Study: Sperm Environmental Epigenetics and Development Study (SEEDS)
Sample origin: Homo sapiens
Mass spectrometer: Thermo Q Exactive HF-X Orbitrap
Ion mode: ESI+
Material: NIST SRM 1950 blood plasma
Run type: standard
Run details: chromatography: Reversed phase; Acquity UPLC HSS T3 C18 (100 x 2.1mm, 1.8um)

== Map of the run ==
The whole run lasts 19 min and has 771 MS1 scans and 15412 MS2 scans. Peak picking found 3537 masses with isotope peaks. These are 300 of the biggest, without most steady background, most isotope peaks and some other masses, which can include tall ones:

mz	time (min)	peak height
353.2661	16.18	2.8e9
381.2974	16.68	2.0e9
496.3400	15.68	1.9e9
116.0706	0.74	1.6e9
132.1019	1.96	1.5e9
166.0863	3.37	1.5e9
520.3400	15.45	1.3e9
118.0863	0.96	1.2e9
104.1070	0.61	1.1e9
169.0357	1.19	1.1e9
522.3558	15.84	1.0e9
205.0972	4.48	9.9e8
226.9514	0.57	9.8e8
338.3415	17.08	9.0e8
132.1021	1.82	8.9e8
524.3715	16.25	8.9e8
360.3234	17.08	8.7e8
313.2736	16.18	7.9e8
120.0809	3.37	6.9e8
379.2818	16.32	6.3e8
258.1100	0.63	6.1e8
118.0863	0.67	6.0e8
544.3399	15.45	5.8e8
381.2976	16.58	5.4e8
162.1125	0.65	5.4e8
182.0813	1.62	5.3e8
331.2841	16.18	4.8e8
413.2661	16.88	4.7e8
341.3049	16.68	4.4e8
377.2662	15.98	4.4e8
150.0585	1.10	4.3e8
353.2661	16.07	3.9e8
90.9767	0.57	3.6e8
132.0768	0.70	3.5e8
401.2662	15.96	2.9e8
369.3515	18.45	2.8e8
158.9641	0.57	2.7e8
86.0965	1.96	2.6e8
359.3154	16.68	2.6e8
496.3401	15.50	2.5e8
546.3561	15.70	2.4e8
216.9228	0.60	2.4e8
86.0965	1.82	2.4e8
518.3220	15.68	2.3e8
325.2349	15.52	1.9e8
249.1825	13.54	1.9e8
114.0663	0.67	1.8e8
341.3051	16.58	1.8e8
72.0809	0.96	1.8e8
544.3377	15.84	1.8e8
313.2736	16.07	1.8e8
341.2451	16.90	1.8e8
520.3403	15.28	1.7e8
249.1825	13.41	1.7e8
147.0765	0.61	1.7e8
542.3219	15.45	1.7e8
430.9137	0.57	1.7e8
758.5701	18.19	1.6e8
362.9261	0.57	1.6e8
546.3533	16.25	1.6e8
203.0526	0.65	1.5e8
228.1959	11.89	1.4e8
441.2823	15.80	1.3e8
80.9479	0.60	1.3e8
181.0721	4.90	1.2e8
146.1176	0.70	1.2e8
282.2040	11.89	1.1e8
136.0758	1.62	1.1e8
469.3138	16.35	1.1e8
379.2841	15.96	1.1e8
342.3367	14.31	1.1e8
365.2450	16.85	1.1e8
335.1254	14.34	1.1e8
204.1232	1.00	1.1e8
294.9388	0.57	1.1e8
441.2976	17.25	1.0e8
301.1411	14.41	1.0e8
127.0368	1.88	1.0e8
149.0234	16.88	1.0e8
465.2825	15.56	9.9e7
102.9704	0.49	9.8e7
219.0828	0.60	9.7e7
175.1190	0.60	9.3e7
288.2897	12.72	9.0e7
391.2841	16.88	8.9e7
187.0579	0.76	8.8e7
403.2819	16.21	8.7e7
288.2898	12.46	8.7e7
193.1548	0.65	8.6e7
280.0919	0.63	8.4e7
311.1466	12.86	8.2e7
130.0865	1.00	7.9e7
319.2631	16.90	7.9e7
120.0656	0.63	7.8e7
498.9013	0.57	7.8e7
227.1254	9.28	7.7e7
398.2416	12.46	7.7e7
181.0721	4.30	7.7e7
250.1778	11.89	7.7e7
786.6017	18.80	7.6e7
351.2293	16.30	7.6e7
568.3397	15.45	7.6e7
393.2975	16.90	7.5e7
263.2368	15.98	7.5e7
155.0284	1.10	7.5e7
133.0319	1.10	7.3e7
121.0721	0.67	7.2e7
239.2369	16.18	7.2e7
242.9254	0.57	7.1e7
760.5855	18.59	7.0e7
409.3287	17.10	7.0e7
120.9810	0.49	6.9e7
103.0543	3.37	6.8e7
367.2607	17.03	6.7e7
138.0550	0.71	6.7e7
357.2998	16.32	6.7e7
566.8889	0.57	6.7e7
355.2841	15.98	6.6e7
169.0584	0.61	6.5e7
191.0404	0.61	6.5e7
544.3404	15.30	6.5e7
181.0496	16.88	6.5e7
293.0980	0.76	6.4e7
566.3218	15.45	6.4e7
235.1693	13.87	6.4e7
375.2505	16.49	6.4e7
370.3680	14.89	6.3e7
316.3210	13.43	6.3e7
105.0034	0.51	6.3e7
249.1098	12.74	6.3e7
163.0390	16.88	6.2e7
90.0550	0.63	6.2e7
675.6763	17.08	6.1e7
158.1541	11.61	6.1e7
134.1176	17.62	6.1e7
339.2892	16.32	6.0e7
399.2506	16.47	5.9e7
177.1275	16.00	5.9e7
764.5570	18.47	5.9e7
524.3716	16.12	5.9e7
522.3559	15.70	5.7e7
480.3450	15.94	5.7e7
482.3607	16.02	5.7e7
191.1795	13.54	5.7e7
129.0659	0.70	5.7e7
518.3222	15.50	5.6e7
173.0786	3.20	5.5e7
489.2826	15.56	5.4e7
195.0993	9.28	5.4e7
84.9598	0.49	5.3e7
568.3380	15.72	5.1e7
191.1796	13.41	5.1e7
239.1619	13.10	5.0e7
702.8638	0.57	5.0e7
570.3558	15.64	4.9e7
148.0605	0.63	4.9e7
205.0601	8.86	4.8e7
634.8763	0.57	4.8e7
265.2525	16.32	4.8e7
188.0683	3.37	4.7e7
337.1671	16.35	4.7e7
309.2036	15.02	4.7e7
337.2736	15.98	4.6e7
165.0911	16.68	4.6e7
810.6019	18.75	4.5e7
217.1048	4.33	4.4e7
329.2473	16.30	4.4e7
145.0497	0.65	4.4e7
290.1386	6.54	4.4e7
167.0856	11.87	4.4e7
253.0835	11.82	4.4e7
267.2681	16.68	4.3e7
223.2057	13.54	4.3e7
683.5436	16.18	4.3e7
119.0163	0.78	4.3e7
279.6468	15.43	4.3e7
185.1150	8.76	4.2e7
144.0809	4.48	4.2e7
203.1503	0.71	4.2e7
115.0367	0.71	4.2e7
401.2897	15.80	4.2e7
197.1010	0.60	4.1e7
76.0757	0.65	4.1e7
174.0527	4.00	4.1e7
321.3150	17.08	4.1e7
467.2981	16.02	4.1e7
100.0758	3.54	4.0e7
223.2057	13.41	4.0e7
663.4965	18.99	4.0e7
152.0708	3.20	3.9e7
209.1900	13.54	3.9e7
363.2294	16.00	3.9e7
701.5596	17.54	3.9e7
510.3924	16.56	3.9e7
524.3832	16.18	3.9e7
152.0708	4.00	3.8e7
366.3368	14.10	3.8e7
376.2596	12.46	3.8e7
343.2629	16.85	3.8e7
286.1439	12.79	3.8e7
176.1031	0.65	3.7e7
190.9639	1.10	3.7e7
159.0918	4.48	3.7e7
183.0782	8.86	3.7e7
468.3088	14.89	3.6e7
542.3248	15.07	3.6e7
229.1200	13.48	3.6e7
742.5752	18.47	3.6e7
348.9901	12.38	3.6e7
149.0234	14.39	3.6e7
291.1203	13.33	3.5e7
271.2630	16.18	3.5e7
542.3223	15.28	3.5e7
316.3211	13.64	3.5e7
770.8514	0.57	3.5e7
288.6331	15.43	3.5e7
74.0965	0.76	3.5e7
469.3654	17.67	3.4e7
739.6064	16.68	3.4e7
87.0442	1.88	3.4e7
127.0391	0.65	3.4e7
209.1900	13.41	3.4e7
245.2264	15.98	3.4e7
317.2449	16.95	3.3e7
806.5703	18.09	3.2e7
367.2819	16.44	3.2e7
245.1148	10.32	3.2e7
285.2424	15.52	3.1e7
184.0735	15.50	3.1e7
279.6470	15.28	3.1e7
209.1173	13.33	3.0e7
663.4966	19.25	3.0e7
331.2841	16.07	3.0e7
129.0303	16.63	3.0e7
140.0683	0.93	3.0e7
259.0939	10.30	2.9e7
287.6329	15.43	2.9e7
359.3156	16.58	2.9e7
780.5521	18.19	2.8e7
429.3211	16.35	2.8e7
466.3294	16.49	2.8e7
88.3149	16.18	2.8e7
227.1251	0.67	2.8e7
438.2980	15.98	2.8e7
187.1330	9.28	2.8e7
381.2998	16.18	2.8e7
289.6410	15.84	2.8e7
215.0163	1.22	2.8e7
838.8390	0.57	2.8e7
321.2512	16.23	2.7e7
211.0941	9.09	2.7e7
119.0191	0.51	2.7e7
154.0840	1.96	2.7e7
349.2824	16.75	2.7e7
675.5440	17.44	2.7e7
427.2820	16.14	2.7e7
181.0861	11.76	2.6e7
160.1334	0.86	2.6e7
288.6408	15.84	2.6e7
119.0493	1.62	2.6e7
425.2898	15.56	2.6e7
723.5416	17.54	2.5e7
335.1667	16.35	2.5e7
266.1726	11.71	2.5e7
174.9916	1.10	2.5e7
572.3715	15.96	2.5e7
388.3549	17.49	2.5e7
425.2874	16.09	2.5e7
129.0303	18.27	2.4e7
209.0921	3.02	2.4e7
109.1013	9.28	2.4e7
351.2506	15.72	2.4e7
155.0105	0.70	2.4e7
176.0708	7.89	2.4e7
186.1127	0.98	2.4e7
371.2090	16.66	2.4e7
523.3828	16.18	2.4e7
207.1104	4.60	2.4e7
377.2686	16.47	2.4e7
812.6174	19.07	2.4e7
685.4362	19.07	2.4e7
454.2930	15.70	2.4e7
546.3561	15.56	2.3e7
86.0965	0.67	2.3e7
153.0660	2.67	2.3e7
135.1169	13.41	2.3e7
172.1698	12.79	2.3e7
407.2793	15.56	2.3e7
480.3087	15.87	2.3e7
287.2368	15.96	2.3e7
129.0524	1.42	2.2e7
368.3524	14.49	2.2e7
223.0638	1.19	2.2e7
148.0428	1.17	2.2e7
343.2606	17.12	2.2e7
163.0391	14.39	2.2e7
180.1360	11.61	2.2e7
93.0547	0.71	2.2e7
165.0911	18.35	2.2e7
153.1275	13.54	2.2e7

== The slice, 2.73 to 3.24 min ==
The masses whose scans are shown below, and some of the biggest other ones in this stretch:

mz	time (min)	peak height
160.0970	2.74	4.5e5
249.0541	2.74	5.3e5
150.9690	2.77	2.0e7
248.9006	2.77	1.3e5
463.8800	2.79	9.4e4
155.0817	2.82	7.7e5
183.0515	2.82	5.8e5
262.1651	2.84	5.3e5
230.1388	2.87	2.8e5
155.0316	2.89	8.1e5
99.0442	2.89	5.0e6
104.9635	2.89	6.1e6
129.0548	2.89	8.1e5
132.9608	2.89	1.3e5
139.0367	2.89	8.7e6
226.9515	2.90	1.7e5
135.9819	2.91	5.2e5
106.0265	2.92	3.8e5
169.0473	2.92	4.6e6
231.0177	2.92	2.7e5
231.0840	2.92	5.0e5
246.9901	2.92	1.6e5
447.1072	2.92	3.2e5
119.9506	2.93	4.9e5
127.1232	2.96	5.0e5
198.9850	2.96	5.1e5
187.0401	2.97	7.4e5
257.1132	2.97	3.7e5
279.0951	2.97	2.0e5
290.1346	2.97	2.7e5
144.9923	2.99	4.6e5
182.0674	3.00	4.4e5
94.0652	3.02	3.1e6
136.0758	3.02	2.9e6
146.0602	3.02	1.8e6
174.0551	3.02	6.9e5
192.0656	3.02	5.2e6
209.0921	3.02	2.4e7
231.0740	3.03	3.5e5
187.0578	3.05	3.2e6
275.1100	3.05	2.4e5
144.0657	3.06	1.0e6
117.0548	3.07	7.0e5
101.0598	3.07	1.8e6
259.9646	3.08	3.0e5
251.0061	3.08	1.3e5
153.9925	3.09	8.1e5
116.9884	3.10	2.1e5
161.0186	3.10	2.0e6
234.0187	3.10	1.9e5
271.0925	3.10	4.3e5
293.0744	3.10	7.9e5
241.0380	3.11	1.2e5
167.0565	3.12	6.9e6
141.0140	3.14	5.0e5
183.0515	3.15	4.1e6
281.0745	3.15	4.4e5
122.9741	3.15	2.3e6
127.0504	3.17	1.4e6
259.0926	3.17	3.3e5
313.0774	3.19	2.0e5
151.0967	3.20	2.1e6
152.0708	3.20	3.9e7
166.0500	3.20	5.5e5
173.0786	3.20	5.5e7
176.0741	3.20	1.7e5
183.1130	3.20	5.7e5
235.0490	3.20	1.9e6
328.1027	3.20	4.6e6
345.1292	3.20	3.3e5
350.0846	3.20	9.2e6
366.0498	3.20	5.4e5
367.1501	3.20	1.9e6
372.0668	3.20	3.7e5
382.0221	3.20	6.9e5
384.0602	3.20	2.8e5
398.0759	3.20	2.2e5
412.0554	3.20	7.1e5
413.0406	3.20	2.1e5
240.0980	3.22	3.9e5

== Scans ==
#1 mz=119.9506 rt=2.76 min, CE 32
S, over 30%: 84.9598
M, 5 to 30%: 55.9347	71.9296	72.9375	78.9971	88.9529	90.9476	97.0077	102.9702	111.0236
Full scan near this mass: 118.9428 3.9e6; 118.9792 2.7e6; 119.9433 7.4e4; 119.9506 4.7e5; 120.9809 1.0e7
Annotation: Likely inorganic or metal-containing ion. The spectrum may be mixed.

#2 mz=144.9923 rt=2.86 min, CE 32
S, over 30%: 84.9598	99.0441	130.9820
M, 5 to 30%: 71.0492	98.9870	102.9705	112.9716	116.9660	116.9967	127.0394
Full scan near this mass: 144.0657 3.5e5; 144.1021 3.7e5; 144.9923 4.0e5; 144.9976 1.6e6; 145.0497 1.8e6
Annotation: Likely inorganic or metal-containing ion. This scan alone may not settle the call. The spectrum may be mixed.

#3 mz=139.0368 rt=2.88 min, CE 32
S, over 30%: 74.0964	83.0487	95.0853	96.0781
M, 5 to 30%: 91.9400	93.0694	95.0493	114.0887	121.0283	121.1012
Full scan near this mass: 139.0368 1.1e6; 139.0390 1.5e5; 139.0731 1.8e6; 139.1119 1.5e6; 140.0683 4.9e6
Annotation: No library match. No confident formula. The spectrum may be mixed.

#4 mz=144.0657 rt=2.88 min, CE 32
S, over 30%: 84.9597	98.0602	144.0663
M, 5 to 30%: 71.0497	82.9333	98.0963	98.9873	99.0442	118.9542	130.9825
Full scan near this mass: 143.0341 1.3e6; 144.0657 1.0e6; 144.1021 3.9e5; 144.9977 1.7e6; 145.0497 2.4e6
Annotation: Composition C6H10NO3+; not identified further. This scan alone may not settle the call.
Peaks:
- m/z 71.0497 C4H7O+ loss of C2H3NO2
- m/z 98.0602 C5H8NO+ loss of CH2O2
- m/z 99.0442 C5H7O2+ loss of CH3NO
- m/z 144.0663 C6H10NO3+ (precursor)

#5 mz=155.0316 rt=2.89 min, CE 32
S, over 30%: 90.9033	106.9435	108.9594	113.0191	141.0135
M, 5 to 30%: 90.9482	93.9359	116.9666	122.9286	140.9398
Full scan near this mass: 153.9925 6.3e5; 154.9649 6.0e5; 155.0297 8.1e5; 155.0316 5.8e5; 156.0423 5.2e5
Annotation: Tentative composition C5H8NaO4+. May be an in-source fragment. Much of the strong signal is not assigned to this ion. The spectrum may be mixed.

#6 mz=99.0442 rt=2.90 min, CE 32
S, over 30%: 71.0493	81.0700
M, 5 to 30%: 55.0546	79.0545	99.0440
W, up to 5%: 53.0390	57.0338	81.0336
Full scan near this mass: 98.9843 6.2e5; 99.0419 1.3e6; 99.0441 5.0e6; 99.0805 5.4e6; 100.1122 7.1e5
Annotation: Tentative composition C5H7O2+. This scan alone may not settle the call. The spectrum may be mixed.

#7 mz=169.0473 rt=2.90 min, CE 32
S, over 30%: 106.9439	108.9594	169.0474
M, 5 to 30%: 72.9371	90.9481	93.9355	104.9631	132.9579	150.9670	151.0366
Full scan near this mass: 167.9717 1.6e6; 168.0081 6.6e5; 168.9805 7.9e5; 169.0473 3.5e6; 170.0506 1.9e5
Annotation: Composition C6H10NaO4+; not identified further. Another ion of the same compound would help confirm this. Much of the strong signal is not assigned to this ion.

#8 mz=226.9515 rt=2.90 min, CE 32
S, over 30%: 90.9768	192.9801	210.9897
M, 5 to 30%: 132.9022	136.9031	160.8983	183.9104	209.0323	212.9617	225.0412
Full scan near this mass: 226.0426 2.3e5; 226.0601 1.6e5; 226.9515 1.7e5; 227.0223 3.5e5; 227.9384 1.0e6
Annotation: Likely salt cluster ion. The spectrum may be mixed.

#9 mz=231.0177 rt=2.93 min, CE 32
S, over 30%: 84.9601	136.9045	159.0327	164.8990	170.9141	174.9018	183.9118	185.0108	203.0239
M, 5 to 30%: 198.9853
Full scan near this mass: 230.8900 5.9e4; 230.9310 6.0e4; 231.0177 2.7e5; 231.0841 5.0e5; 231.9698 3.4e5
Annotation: Likely inorganic or metal-containing ion. The spectrum may be mixed.

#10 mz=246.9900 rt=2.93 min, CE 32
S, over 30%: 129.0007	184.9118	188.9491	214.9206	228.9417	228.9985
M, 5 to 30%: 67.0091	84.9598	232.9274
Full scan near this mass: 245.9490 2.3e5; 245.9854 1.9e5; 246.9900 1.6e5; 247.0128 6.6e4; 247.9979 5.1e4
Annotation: Likely inorganic or metal-containing ion.

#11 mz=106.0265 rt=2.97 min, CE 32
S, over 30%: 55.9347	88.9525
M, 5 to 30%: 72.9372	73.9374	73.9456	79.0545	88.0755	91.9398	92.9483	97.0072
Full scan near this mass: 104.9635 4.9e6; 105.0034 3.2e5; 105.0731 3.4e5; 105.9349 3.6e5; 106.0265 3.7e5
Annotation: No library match. No confident formula. The spectrum may be mixed.

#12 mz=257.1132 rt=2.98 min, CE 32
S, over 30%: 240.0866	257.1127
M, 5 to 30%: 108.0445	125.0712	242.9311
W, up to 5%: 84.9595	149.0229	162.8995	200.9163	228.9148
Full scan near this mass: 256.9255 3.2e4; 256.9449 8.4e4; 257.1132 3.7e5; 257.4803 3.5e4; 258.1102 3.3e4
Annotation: Ion C11H17N2O5+, likely [M+H]+ of C11H16N2O5; structure open. This scan alone may not settle the call.
Structure candidates for C11H16N2O5 [M+H]+, most likely first:
- 1-(beta-Ribofuranosyl)-1,4-dihydronicotinamide, NC(=O)C1=CN(C2OC(CO)C(O)C2O)C=CC1: 0.42
- O=C(NC1OC(CO)C(O)C1O)C1C=NC=CC1: 0.06
- NC(=O)C1=CN(C2(O)COC(CO)C2O)C=CC1: 0.03
- NC(=O)C1(C2OC(CO)C(O)C2O)C=CC=NC1: 0.03
- not listed: 0.46
Peaks:
- m/z 108.0445 C6H6NO+
- m/z 125.0712 C6H9N2O+
- m/z 149.0229 C8H5O3+
- m/z 240.0866 C11H14NO5+ loss of NH3
- m/z 257.1127 C11H17N2O5+ (precursor)

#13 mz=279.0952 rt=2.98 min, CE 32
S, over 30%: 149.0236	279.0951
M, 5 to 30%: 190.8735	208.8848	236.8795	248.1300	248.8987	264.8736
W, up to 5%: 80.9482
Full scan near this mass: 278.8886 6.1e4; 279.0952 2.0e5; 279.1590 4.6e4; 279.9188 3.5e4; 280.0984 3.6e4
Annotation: Appears at about the same time as scan 12, and together they fit one molecule, C11H16N2O5, as [M+H]+ there and [M+Na]+ here. So this ion is probably C11H16N2NaO5+.

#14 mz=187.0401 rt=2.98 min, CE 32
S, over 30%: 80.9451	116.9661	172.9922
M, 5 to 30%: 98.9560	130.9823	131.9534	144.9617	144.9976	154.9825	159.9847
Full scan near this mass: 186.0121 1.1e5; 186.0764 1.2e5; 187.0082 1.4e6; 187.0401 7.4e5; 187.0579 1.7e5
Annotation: Likely inorganic or metal-containing ion. The spectrum may be mixed.

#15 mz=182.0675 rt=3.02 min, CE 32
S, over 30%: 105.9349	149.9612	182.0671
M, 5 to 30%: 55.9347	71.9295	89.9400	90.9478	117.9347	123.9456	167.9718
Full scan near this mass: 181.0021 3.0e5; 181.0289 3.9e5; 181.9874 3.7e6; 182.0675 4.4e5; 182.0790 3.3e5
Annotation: Composition C6H8N5O2+; not identified further. This scan alone may not settle the call. Much of the strong signal is not assigned to this ion. The spectrum may be mixed.

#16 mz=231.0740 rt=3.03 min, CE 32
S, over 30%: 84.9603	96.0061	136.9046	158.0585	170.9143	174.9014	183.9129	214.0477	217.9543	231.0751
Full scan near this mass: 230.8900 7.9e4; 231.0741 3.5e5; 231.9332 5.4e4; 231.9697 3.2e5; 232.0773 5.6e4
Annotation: Composition C10H12N2NaO3+; not identified further. Much of the strong signal is not assigned to this ion.

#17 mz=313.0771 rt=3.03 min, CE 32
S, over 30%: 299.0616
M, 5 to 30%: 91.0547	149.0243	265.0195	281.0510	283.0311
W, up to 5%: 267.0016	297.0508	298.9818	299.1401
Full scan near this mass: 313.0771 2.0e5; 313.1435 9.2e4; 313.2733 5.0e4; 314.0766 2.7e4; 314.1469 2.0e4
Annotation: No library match. No confident formula. Mass differences fit CH4O to 281.0510. By mass alone: 91.0547 C7H7+.

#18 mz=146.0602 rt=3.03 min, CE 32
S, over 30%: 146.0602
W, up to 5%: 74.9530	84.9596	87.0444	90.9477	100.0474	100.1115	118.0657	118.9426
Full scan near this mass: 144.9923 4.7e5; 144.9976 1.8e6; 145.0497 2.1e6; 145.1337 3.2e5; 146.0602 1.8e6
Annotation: Tentative composition C9H8NO+.

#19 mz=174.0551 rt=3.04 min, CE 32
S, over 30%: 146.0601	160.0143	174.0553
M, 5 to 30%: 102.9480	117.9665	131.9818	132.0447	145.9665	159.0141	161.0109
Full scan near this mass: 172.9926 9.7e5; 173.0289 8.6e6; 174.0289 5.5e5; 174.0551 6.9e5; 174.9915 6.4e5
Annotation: Tentative composition C10H8NO2+. May be an in-source fragment. The spectrum may be mixed.

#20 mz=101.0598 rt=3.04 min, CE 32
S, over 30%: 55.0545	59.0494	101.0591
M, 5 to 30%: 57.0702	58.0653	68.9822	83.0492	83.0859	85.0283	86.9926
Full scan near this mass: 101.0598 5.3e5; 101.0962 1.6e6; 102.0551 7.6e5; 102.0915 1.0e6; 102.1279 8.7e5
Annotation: Tentatively 5-valerolactone, O=C1CCCCO1 or a related isomer (C5H8O2, [M+H]+). The spectrum may be mixed.
Structure candidates for C5H8O2 [M+H]+, most likely first:
- 5-valerolactone, O=C1CCCCO1: 0.27
- Gamma-Valerolactone, CC1CCC(=O)O1: 0.06
- 4-pentenoic acid, C=CCCC(=O)O: 0.04
- not listed: 0.63
Peaks:
- m/z 55.0545 C4H7+ loss of CH2O2
- m/z 57.0702 C4H9+ loss of CO2
- m/z 59.0494 C3H7O+ loss of C2H2O
- m/z 83.0492 C5H7O+ loss of H2O
- m/z 85.0283 C4H5O2+ loss of CH4
- m/z 101.0591 C5H9O2+ (precursor)

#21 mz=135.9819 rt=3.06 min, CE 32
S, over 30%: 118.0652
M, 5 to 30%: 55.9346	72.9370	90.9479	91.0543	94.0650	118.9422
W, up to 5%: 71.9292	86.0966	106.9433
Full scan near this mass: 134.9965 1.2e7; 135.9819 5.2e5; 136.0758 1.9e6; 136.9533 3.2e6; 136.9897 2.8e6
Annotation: Likely inorganic or metal-containing ion. The spectrum may be mixed.

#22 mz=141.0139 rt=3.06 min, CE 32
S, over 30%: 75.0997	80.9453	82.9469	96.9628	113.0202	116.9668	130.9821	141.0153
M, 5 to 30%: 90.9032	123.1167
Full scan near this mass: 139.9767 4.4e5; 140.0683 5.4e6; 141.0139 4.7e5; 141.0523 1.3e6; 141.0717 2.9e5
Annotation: Likely inorganic or metal-containing ion. The spectrum may be mixed.

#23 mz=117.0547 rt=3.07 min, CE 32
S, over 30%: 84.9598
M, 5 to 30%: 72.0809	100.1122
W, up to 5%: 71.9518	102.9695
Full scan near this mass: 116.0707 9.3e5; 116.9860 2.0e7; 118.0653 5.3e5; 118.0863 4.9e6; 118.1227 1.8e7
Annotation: Tentative composition C5H9O3+. Another ion of the same compound would help confirm this. Much of the strong signal is not assigned to this ion. The spectrum may be mixed.

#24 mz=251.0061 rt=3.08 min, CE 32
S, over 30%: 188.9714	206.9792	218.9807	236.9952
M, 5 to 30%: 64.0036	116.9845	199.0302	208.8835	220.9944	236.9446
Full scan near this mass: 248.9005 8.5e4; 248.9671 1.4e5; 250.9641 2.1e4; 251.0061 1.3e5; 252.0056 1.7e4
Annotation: Likely inorganic or metal-containing ion.

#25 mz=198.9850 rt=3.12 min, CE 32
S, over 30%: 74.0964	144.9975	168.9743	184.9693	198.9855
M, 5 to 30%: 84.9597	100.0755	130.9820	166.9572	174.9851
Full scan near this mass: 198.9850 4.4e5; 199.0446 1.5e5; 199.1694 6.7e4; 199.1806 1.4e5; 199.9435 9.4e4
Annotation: Likely inorganic or metal-containing ion. The spectrum may be mixed.

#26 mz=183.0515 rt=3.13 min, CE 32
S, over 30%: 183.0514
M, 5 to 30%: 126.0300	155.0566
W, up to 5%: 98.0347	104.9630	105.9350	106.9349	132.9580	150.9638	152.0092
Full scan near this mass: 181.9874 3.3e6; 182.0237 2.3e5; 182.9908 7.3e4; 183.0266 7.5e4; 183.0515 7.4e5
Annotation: Ion C6H7N4O3+, likely [M+H]+ of C6H6N4O3; structure open. This spectrum alone may not be enough to confirm it.
Structure candidates for C6H6N4O3 [M+H]+, most likely first:
- 1-methyluric acid, Cn1c(=O)[nH]c2[nH]c(=O)[nH]c2c1=O: 0.27
- 3-methyl-4,9-dihydropurine-2,6,8-trione, CN1C(=O)NC(=O)C2=NC(=O)NC21: 0.20
- CN1C(=O)NC(=N)C(=NC=O)C1=O: 0.13
- 2-methoxy-7,9-dihydro-1H-purine-6,8-dione, COc1nc2[nH]c(=O)[nH]c2c(=O)[nH]1: 0.05
- not listed: 0.35
Peaks:
- m/z 98.0347 C3H4N3O+ loss of C3H3NO2
- m/z 126.0300 C4H4N3O2+ loss of C2H3NO
- m/z 155.0566 C5H7N4O2+ loss of CO
- m/z 183.0514 C6H7N4O3+ (precursor)

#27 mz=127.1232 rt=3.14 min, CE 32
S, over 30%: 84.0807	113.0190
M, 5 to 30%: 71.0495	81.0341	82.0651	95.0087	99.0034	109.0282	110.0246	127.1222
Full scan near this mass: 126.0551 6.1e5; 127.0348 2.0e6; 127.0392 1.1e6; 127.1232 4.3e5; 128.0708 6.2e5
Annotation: Tentative composition C7H15N2+. This spectrum alone may not be enough to confirm it. The spectrum may be mixed.

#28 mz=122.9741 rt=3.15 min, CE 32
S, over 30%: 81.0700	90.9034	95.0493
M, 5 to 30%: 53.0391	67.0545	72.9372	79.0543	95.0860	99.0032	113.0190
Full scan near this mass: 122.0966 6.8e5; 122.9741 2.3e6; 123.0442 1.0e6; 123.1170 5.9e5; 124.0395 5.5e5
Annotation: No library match. No confident formula. The spectrum may be mixed.

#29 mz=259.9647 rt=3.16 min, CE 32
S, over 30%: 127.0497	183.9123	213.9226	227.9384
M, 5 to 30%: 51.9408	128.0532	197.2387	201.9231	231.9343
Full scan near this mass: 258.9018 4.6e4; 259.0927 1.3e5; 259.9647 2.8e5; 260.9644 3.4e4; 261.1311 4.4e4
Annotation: Likely inorganic or metal-containing ion.

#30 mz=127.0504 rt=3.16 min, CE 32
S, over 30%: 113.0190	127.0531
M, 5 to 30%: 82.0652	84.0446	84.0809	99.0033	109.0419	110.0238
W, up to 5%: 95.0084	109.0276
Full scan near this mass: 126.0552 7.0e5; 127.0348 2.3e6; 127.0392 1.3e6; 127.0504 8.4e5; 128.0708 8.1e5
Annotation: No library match. No confident formula. Mass differences fit NH3 to 110.0238. By mass alone: 110.0238 C5H4NO2+, 84.0446 C4H6NO+. The spectrum may be mixed.

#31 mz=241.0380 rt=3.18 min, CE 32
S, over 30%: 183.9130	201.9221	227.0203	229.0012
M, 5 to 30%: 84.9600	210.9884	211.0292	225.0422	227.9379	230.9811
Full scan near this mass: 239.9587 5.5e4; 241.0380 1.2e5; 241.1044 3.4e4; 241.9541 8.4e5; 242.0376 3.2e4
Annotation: Likely metal adduct ion.

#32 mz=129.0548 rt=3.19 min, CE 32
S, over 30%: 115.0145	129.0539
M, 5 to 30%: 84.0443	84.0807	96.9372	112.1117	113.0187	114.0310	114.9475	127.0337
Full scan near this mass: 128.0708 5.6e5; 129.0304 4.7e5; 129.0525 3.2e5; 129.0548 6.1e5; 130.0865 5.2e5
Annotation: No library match. No confident formula. By mass alone: 84.0443 C4H6NO+. The spectrum may be mixed.

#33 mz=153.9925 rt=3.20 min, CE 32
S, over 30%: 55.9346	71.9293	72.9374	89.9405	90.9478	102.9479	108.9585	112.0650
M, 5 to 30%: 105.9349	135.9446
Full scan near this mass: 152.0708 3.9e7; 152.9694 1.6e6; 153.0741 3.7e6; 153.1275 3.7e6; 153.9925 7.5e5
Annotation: Likely inorganic or metal-containing ion. The spectrum may be mixed.

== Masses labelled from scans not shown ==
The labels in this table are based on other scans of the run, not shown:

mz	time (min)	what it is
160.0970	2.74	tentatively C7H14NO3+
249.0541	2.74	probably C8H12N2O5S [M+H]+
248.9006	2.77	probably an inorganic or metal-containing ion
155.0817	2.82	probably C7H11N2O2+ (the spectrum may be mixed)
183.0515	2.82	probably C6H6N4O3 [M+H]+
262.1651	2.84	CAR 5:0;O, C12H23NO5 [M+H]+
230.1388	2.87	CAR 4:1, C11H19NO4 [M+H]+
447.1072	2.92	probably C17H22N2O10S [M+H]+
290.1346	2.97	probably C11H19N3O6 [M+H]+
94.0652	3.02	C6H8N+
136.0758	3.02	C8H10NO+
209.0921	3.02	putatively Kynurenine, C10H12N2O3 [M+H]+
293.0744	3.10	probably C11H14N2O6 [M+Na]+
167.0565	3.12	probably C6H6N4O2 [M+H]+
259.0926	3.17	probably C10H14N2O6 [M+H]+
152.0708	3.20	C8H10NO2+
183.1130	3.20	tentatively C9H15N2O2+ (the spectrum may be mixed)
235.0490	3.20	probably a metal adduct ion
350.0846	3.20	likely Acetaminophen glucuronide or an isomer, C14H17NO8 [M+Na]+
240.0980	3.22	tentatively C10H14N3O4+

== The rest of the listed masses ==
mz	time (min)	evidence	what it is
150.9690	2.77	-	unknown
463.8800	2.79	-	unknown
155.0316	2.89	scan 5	tentatively C5H8NaO4+ (the spectrum may be mixed)
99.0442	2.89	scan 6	tentatively C5H7O2+ (the spectrum may be mixed)
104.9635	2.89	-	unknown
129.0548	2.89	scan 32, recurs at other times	unknown (perhaps background, or a peak's tail)
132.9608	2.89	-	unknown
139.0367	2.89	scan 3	unknown
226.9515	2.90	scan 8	probably a salt cluster ion
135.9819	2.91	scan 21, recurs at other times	probably an inorganic or metal-containing ion (perhaps background, or a peak's tail)
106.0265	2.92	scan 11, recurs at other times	unknown (perhaps background, or a peak's tail)
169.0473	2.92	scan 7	probably C6H10NaO4+ (the spectrum may be mixed)
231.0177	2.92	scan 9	probably an inorganic or metal-containing ion
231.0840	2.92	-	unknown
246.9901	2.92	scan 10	probably an inorganic or metal-containing ion
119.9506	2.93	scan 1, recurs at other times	probably an inorganic or metal-containing ion (perhaps background, or a peak's tail)
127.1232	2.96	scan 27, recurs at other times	tentatively C7H15N2+ (the spectrum may be mixed) (perhaps background, or a peak's tail)
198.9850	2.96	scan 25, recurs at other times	probably an inorganic or metal-containing ion (perhaps background, or a peak's tail)
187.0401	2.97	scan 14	probably an inorganic or metal-containing ion
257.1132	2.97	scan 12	probably C11H16N2O5 [M+H]+
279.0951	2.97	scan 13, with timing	probably [M+Na]+ of the molecule that gives 257.1132 (C11H16N2O5)
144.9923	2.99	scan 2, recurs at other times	probably an inorganic or metal-containing ion (perhaps background, or a peak's tail)
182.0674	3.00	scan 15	probably C6H8N5O2+ (the spectrum may be mixed)
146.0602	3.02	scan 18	tentatively C9H8NO+
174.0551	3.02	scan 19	tentatively C10H8NO2+ (the spectrum may be mixed)
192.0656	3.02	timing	probably [M+H-NH3]+ of the molecule that gives 209.0921 (putatively Kynurenine)
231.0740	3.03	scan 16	probably C10H12N2NaO3+ (the spectrum may be mixed)
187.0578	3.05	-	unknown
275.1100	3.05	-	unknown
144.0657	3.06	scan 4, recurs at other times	probably C6H10NO3+ (perhaps background, or a peak's tail)
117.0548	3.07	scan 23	tentatively C5H9O3+ (the spectrum may be mixed)
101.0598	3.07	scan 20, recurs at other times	tentatively 5-valerolactone or an isomer, C5H8O2 [M+H]+ (the spectrum may be mixed) (perhaps background, or a peak's tail)
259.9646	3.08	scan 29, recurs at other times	probably an inorganic or metal-containing ion (perhaps background, or a peak's tail)
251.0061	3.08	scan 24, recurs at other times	probably an inorganic or metal-containing ion (perhaps background, or a peak's tail)
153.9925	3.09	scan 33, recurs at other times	probably an inorganic or metal-containing ion (perhaps background, or a peak's tail)
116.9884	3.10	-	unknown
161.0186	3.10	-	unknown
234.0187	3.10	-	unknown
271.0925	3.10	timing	probably [M+H]+ of the molecule that gives 293.0744 (C11H14N2O6)
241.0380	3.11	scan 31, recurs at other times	probably a metal adduct ion (perhaps background, or a peak's tail)
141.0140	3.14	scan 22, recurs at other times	probably an inorganic or metal-containing ion (perhaps background, or a peak's tail)
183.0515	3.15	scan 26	probably C6H6N4O3 [M+H]+
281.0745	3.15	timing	probably [M+Na]+ of the molecule that gives 259.0926 (C10H14N2O6)
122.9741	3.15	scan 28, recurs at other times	unknown (perhaps background, or a peak's tail)
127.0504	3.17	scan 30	unknown
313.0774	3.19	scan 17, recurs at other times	unknown (perhaps background, or a peak's tail)
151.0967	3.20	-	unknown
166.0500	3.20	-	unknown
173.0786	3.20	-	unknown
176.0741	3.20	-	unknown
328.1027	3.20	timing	probably [M+H]+ of the molecule that gives 350.0846 (likely Acetaminophen glucuronide or an isomer)
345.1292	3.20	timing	probably [M+NH4]+ of the molecule that gives 350.0846 (likely Acetaminophen glucuronide or an isomer)
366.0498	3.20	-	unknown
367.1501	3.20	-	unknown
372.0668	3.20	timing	probably [M+2Na-H]+ of the molecule that gives 350.0846 (likely Acetaminophen glucuronide or an isomer)
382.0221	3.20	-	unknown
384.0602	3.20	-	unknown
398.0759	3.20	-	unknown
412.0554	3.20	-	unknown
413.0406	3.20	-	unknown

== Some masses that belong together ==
- At 2.97 min, 2 masses probably come from one molecule, C11H16N2O5: 257.1132 [M+H]+ and 279.0951 [M+Na]+.
- At 3.02 min, 2 masses probably come from one molecule, putatively Kynurenine (C10H12N2O3): 209.0921 [M+H]+ and 192.0656 [M+H-NH3]+.
- At 3.10 min, 2 masses probably come from one molecule, C11H14N2O6: 293.0744 [M+Na]+ and 271.0925 [M+H]+.
- At 3.17 min, 2 masses probably come from one molecule, C10H14N2O6: 259.0926 [M+H]+ and 281.0745 [M+Na]+.
- At 3.20 min, 4 masses probably come from one molecule, likely Acetaminophen glucuronide or an isomer (C14H17NO8): 350.0846 [M+Na]+, 328.1027 [M+H]+, 345.1292 [M+NH4]+ and 372.0668 [M+2Na-H]+.